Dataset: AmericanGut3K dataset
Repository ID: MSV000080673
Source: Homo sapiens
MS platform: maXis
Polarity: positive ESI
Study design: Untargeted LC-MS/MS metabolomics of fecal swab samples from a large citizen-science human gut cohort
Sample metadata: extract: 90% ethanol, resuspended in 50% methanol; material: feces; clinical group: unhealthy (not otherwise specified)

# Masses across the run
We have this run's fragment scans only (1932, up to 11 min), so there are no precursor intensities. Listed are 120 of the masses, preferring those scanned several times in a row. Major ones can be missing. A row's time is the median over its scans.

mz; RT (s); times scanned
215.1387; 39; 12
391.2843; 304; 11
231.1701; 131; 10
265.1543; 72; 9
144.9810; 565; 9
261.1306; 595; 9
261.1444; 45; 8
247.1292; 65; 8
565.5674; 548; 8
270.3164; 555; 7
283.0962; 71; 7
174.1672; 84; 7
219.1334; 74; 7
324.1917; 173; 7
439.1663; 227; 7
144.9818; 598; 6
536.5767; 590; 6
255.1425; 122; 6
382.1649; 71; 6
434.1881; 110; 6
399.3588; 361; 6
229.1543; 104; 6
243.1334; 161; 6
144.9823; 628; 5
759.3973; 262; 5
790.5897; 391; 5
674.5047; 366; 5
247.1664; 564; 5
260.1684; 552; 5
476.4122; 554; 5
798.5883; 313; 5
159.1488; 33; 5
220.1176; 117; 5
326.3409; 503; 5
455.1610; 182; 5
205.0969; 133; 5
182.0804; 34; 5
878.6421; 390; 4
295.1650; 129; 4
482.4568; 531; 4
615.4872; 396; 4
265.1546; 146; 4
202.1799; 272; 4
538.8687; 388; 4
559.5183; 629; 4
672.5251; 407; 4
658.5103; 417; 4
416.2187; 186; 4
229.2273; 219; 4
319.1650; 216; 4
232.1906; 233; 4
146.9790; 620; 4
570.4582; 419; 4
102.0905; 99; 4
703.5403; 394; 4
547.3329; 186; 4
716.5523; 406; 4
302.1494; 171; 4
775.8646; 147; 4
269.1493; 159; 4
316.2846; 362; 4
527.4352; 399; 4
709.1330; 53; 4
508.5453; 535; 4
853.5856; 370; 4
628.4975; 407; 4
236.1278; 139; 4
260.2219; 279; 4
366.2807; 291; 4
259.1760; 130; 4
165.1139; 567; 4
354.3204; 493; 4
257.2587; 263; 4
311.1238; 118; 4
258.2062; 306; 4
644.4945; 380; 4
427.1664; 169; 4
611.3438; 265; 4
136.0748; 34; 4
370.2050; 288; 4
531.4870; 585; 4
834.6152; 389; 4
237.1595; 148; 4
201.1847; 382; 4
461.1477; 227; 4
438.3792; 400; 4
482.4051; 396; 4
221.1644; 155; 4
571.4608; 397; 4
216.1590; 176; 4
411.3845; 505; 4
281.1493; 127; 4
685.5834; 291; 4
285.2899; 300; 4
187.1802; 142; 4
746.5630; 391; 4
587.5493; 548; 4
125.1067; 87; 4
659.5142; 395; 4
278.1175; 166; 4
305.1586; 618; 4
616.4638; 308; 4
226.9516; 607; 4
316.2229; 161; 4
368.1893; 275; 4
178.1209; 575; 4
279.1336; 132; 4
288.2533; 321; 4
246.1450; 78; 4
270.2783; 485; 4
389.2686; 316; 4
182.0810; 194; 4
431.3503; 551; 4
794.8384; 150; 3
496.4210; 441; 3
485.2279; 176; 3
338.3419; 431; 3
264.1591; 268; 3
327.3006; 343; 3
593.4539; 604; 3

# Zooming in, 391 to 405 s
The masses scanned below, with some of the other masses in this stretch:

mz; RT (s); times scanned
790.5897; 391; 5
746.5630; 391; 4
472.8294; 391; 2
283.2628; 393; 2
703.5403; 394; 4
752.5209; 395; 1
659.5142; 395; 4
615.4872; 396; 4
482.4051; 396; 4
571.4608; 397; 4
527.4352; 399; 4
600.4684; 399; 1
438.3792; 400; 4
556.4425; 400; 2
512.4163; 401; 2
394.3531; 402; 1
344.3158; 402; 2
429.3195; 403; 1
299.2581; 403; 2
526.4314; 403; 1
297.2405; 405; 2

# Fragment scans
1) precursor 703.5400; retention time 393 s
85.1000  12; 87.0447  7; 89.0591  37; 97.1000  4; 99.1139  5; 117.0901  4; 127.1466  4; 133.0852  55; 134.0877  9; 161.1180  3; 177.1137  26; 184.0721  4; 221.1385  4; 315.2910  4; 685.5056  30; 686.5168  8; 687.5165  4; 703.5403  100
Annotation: By mass alone: 97.1000 C7H13+, 89.0591 C4H9O2+, 87.0447 C4H7O2+, 85.1000 C6H13+.

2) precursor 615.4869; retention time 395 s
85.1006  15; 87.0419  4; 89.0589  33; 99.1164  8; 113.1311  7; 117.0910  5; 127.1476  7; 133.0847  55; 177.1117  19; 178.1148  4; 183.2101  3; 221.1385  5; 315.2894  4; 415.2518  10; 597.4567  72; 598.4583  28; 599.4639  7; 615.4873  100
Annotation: By mass alone: 127.1476 C9H19+, 117.0910 C6H13O2+, 113.1311 C8H17+, 99.1164 C7H15+, 89.0589 C4H9O2+, 85.1006 C6H13+.

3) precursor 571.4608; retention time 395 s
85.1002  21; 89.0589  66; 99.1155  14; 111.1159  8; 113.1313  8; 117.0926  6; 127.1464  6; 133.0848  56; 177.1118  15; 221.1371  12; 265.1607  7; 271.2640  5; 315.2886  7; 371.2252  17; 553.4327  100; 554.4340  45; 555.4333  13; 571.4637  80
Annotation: By mass alone: 113.1313 C8H17+, 111.1159 C8H15+, 89.0589 C4H9O2+, 85.1002 C6H13+.

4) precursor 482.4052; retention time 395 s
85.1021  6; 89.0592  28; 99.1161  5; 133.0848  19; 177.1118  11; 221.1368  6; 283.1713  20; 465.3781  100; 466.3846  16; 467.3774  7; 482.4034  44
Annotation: Likely formula C25H52O7 ([M+NH4]+, ion C25H56NO7+). Class: Organooxygen compounds.
Peaks:
  482.4034 = C25H56NO7+ (precursor)
  465.3781 = C25H53O7+ (NH3 lost)
  99.1161 = C7H15+
Possible structures for C25H52O7 [M+NH4]+ (probability):
  CCCCCCCCCCCCCOCCOCCOCCOCCOCCOCCO 33%
  CC(C)CCCCCCCCCCOCCOCCOCCOCCOCCOCCO 15%
  other 52%

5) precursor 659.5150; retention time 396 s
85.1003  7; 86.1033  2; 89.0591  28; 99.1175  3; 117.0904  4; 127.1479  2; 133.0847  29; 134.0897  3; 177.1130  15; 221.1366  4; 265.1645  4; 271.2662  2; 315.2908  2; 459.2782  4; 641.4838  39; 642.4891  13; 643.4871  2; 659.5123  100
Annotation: By mass alone: 99.1175 C7H15+, 89.0591 C4H9O2+, 85.1003 C6H13+.

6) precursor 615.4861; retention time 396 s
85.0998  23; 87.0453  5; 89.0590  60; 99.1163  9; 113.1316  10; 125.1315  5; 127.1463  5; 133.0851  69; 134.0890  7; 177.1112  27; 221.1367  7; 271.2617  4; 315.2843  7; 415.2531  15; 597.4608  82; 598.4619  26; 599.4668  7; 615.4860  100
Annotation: By mass alone: 125.1315 C9H17+, 113.1316 C8H17+, 99.1163 C7H15+, 89.0590 C4H9O2+.

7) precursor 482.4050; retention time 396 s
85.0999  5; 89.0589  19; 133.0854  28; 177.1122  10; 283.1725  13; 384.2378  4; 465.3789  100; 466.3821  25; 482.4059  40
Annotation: Likely formula C25H52O7 ([M+NH4]+, ion C25H56NO7+).
Peaks:
  482.4059 = C25H56NO7+ (precursor)
  465.3789 = C25H53O7+ (NH3 lost)
  283.1725 = C12H27O7+
  85.0999 = C6H13+
Possible structures for C25H52O7 [M+NH4]+ (probability):
  CCCCCCCCCCCCCOCCOCCOCCOCCOCCOCCO 33%
  CC(C)CCCCCCCCCCOCCOCCOCCOCCOCCOCCO 15%
  other 52%

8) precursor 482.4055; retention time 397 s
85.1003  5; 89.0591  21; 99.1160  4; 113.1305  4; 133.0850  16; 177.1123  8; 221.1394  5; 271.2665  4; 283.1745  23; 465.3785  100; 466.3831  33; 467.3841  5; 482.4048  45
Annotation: Likely formula C25H52O7 ([M+NH4]+, ion C25H56NO7+). Class: Organooxygen compounds.
Peaks:
  482.4048 = C25H56NO7+ (precursor)
  465.3785 = C25H53O7+ (NH3 lost)
  283.1745 = C12H27O7+
  99.1160 = C7H15+
  85.1003 = C6H13+
Possible structures for C25H52O7 [M+NH4]+ (probability):
  CCCCCCCCCCCCCOCCOCCOCCOCCOCCOCCO 33%
  CC(C)CCCCCCCCCCOCCOCCOCCOCCOCCOCCO 15%
  other 52%

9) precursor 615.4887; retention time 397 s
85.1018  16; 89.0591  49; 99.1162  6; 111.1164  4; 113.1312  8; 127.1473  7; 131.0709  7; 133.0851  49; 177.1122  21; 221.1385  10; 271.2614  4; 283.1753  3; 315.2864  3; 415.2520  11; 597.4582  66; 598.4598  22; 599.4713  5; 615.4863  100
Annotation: By mass alone: 127.1473 C9H19+, 113.1312 C8H17+, 111.1164 C8H15+, 99.1162 C7H15+, 89.0591 C4H9O2+, 85.1018 C6H13+.

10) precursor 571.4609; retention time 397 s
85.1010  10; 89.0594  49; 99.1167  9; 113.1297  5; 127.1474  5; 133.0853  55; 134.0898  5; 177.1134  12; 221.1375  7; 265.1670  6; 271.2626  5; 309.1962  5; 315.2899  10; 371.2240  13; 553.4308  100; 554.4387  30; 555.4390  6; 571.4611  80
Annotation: By mass alone: 127.1474 C9H19+, 99.1167 C7H15+, 89.0594 C4H9O2+, 85.1010 C6H13+.

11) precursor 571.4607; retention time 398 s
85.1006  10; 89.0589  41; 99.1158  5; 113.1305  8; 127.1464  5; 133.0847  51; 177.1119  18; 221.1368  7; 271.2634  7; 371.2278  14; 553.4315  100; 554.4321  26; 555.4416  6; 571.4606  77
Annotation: By mass alone: 99.1158 C7H15+, 89.0589 C4H9O2+, 85.1006 C6H13+.

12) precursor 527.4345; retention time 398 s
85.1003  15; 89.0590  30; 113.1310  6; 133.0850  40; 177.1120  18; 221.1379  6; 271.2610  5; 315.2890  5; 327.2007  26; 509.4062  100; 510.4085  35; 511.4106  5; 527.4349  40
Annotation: By mass alone: 89.0590 C4H9O2+, 85.1003 C6H13+.

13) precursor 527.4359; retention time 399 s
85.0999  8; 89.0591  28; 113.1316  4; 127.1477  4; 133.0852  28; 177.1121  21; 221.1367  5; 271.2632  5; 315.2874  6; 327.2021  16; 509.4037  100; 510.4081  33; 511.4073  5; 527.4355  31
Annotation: Likely formula C27H56O8 ([M+NH4]+, ion C27H60NO8+). What was isolated is the M+1 isotope of that ion.

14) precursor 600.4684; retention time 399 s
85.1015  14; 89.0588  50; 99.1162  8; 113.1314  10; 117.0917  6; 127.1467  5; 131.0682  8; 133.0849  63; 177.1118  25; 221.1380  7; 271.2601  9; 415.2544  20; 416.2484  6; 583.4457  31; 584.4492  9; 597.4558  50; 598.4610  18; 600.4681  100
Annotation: [M+NH4]+ of C30H62O10; probably Polidocanol, CCCCCCCCCCCCOCCOCCOCCOCCOCCOCCOCCOCCOCCO or a near isomer.
Peaks:
  600.4681 = C30H66NO10+ (precursor)
  416.2484 = C17H38NO10+
  415.2544 = C18H39O10+
  221.1380 = C10H21O5+
  177.1118 = C8H17O4+
  133.0849 = C6H13O3+
  113.1314 = C8H17+
  99.1162 = C7H15+
  89.0588 = C4H9O2+
  85.1015 = C6H13+
Possible structures for C30H62O10 [M+NH4]+ (probability):
  Polidocanol, CCCCCCCCCCCCOCCOCCOCCOCCOCCOCCOCCOCCOCCO 37%
  other 63%

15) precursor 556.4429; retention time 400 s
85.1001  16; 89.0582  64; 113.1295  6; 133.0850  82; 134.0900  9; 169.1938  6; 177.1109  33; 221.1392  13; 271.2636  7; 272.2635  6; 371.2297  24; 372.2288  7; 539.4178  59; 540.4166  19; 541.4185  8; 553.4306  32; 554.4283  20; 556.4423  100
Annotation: Ion formula C28H62NO9+; adduct and structure open. This scan alone may not settle the call.

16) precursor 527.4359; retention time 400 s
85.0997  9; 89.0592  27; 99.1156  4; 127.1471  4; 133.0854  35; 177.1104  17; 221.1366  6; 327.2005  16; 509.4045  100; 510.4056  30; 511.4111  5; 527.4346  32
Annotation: Tentative composition C27H60NO8+. What was isolated is the M+1 isotope of that ion.

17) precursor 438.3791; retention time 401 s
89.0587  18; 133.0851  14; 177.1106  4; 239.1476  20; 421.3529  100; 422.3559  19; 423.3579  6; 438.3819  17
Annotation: Likely formula C23H48O6 ([M+NH4]+, ion C23H52NO6+). Class: Organooxygen compounds.
Peaks:
  438.3819 = C23H52NO6+ (precursor)
  421.3529 = C23H49O6+ (NH3 lost)
  239.1476 = C10H23O6+
Possible structures for C23H48O6 [M+NH4]+ (probability):
  2-[2-[2-[2-(2-tridecoxyethoxy)ethoxy]ethoxy]ethoxy]ethanol, CCCCCCCCCCCCCOCCOCCOCCOCCOCCO 37%
  CCCCCCCCCCC(C)COCCOCCOCCOCCOCCO (in silico) 3%
  other 60%

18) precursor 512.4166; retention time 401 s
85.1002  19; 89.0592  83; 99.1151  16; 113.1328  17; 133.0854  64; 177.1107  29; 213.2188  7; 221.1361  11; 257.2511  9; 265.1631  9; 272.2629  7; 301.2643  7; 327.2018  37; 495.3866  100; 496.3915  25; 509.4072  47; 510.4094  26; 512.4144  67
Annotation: Tentatively Dodecylheptaglycol, CCCCCCCCCCCCOCCOCCOCCOCCOCCOCCOCCO or a related isomer (C26H54O8, [M+NH4]+). Class: Organooxygen compounds.
Peaks:
  512.4144 = C26H58NO8+ (precursor)
  495.3866 = C26H55O8+ (NH3 lost)
  327.2018 = C14H31O8+
  265.1631 = C12H25O6+
  177.1107 = C8H17O4+
  133.0854 = C6H13O3+
  113.1328 = C8H17+
  89.0592 = C4H9O2+
  85.1002 = C6H13+

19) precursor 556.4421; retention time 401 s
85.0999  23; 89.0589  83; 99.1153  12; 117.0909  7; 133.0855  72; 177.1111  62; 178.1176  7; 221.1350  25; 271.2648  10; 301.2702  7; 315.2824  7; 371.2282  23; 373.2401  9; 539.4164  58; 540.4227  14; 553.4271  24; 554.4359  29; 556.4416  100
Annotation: Likely formula C28H58O9 ([M+NH4]+, ion C28H62NO9+).
Peaks:
  556.4416 = C28H62NO9+ (precursor)
  539.4164 = C28H59O9+ (NH3 lost)
  371.2282 = C16H35O9+
  177.1111 = C8H17O4+
  133.0855 = C6H13O3+
  117.0909 = C6H13O2+
  89.0589 = C4H9O2+
  85.0999 = C6H13+
Possible structures for C28H58O9 [M+NH4]+ (probability):
  Octaethylene glycol monododecyl ether, CCCCCCCCCCCCOCCOCCOCCOCCOCCOCCOCCOCCO 47%
  other 53%

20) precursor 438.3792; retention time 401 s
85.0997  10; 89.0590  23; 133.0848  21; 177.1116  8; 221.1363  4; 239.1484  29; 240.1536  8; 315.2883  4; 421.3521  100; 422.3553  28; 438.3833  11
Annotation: Likely formula C23H48O6 ([M+NH4]+, ion C23H52NO6+). Class: Organooxygen compounds.
Peaks:
  421.3521 = C23H49O6+ (NH3 lost)
  239.1484 = C10H23O6+
Possible structures for C23H48O6 [M+NH4]+ (probability):
  2-[2-[2-[2-(2-tridecoxyethoxy)ethoxy]ethoxy]ethoxy]ethanol, CCCCCCCCCCCCCOCCOCCOCCOCCOCCO 37%
  CCCCCCCCCCC(C)COCCOCCOCCOCCOCCO (in silico) 3%
  other 60%

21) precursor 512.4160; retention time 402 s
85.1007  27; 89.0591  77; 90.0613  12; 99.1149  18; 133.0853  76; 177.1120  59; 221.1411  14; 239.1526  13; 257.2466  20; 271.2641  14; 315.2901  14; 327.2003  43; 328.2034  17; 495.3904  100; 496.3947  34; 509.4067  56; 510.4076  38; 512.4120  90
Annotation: Tentatively Dodecylheptaglycol, CCCCCCCCCCCCOCCOCCOCCOCCOCCOCCOCCO or a related isomer (C26H54O8, [M+NH4]+).
Peaks:
  512.4120 = C26H58NO8+ (precursor)
  495.3904 = C26H55O8+ (NH3 lost)
  327.2003 = C14H31O8+
  257.2466 = C16H33O2+
  221.1411 = C13H19NO2+•
  177.1120 = C8H17O4+
  133.0853 = C6H13O3+
  89.0591 = C4H9O2+
  85.1007 = C6H13+

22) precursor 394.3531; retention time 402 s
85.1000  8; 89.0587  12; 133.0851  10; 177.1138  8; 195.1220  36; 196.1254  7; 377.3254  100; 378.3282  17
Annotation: Likely formula C21H44O5 ([M+NH4]+, ion C21H48NO5+). Class: Organooxygen compounds.
Peaks:
  377.3254 = C21H45O5+ (NH3 lost)
  195.1220 = C8H19O5+
  85.1000 = C6H13+
Possible structures for C21H44O5 [M+NH4]+ (probability):
  2-[2-[2-(2-tridecoxyethoxy)ethoxy]ethoxy]ethanol, CCCCCCCCCCCCCOCCOCCOCCOCCO 25%
  2-[2-[2-[2-(11-methyldodecoxy)ethoxy]ethoxy]ethoxy]ethanol, CC(C)CCCCCCCCCCOCCOCCOCCOCCO 3%
  other 72%

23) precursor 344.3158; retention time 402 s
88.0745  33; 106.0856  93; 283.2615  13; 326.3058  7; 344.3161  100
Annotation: [M+H]+ of C20H41NO3; probably N,N-bis(2-hydroxyethyl)hexadecanamide, CCCCCCCCCCCCCCCC(=O)N(CCO)CCO or a near isomer. Class: Fatty Acyls.
Peaks:
  344.3161 = C20H42NO3+ (precursor)
  326.3058 = C20H40NO2+ (H2O lost)
  283.2615 = C18H35O2+ (C2H7NO lost)
  106.0856 = C4H12NO2+
  88.0745 = C4H10NO+

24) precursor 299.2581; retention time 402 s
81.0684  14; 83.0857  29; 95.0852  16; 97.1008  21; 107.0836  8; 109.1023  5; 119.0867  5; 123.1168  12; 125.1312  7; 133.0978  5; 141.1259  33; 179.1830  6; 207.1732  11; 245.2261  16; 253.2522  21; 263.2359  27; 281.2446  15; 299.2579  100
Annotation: Likely formula C18H34O3 ([M+H]+, ion C18H35O3+).
Peaks:
  299.2579 = C18H35O3+ (precursor)
  263.2359 = C18H31O+ (2 H2O lost)
  253.2522 = C17H33O+ (CH2O2 lost)
  245.2261 = C18H29+ (3 H2O lost)
  125.1312 = C9H17+
  123.1168 = C9H15+
  97.1008 = C7H13+
  95.0852 = C7H11+
  83.0857 = C6H11+
Possible structures for C18H34O3 [M+H]+ (probability):
  10-Oxooctadecanoic acid, CCCCCCCCC(=O)CCCCCCCCC(=O)O 27%
  FA 18:1+1O, CCCCCCCCC1OC1CCCCCCCC(=O)O 6%
  other 67%

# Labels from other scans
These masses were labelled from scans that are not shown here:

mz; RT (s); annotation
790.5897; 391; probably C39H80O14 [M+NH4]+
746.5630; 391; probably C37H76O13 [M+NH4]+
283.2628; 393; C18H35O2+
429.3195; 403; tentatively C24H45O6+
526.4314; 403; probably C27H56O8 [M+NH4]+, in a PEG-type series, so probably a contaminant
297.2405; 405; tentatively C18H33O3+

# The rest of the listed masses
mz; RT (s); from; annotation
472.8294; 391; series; likely an ethoxylated polymer, one of a series 44.026 Da apart in neutral mass
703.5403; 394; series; likely an ethoxylated polymer, one of a series 44.026 Da apart in neutral mass
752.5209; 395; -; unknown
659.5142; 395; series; likely an ethoxylated polymer, one of a series 44.026 Da apart in neutral mass
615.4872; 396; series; likely an ethoxylated polymer, one of a series 44.026 Da apart in neutral mass
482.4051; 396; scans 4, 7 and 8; probably C25H52O7 [M+NH4]+, in a PEG-type series, so probably a contaminant
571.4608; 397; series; likely an ethoxylated polymer, one of a series 44.026 Da apart in neutral mass
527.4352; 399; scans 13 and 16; perhaps an isotope peak of C27H60NO8+, in a PEG-type series, so probably a contaminant
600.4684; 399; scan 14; likely Polidocanol or an isomer, C30H62O10 [M+NH4]+, usually a lab contaminant
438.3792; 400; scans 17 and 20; probably C23H48O6 [M+NH4]+, in a PEG-type series, so probably a contaminant
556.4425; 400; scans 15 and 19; probably C28H58O9 [M+NH4]+, in a PEG-type series, so probably a contaminant
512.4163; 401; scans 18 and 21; tentatively Dodecylheptaglycol or an isomer, C26H54O8 [M+NH4]+, usually a lab contaminant
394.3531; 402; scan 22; probably C21H44O5 [M+NH4]+, in a PEG-type series, so probably a contaminant
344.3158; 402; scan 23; likely N,N-bis(2-hydroxyethyl)hexadecanamide or an isomer, C20H41NO3 [M+H]+, usually a lab contaminant
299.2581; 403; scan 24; probably C18H34O3 [M+H]+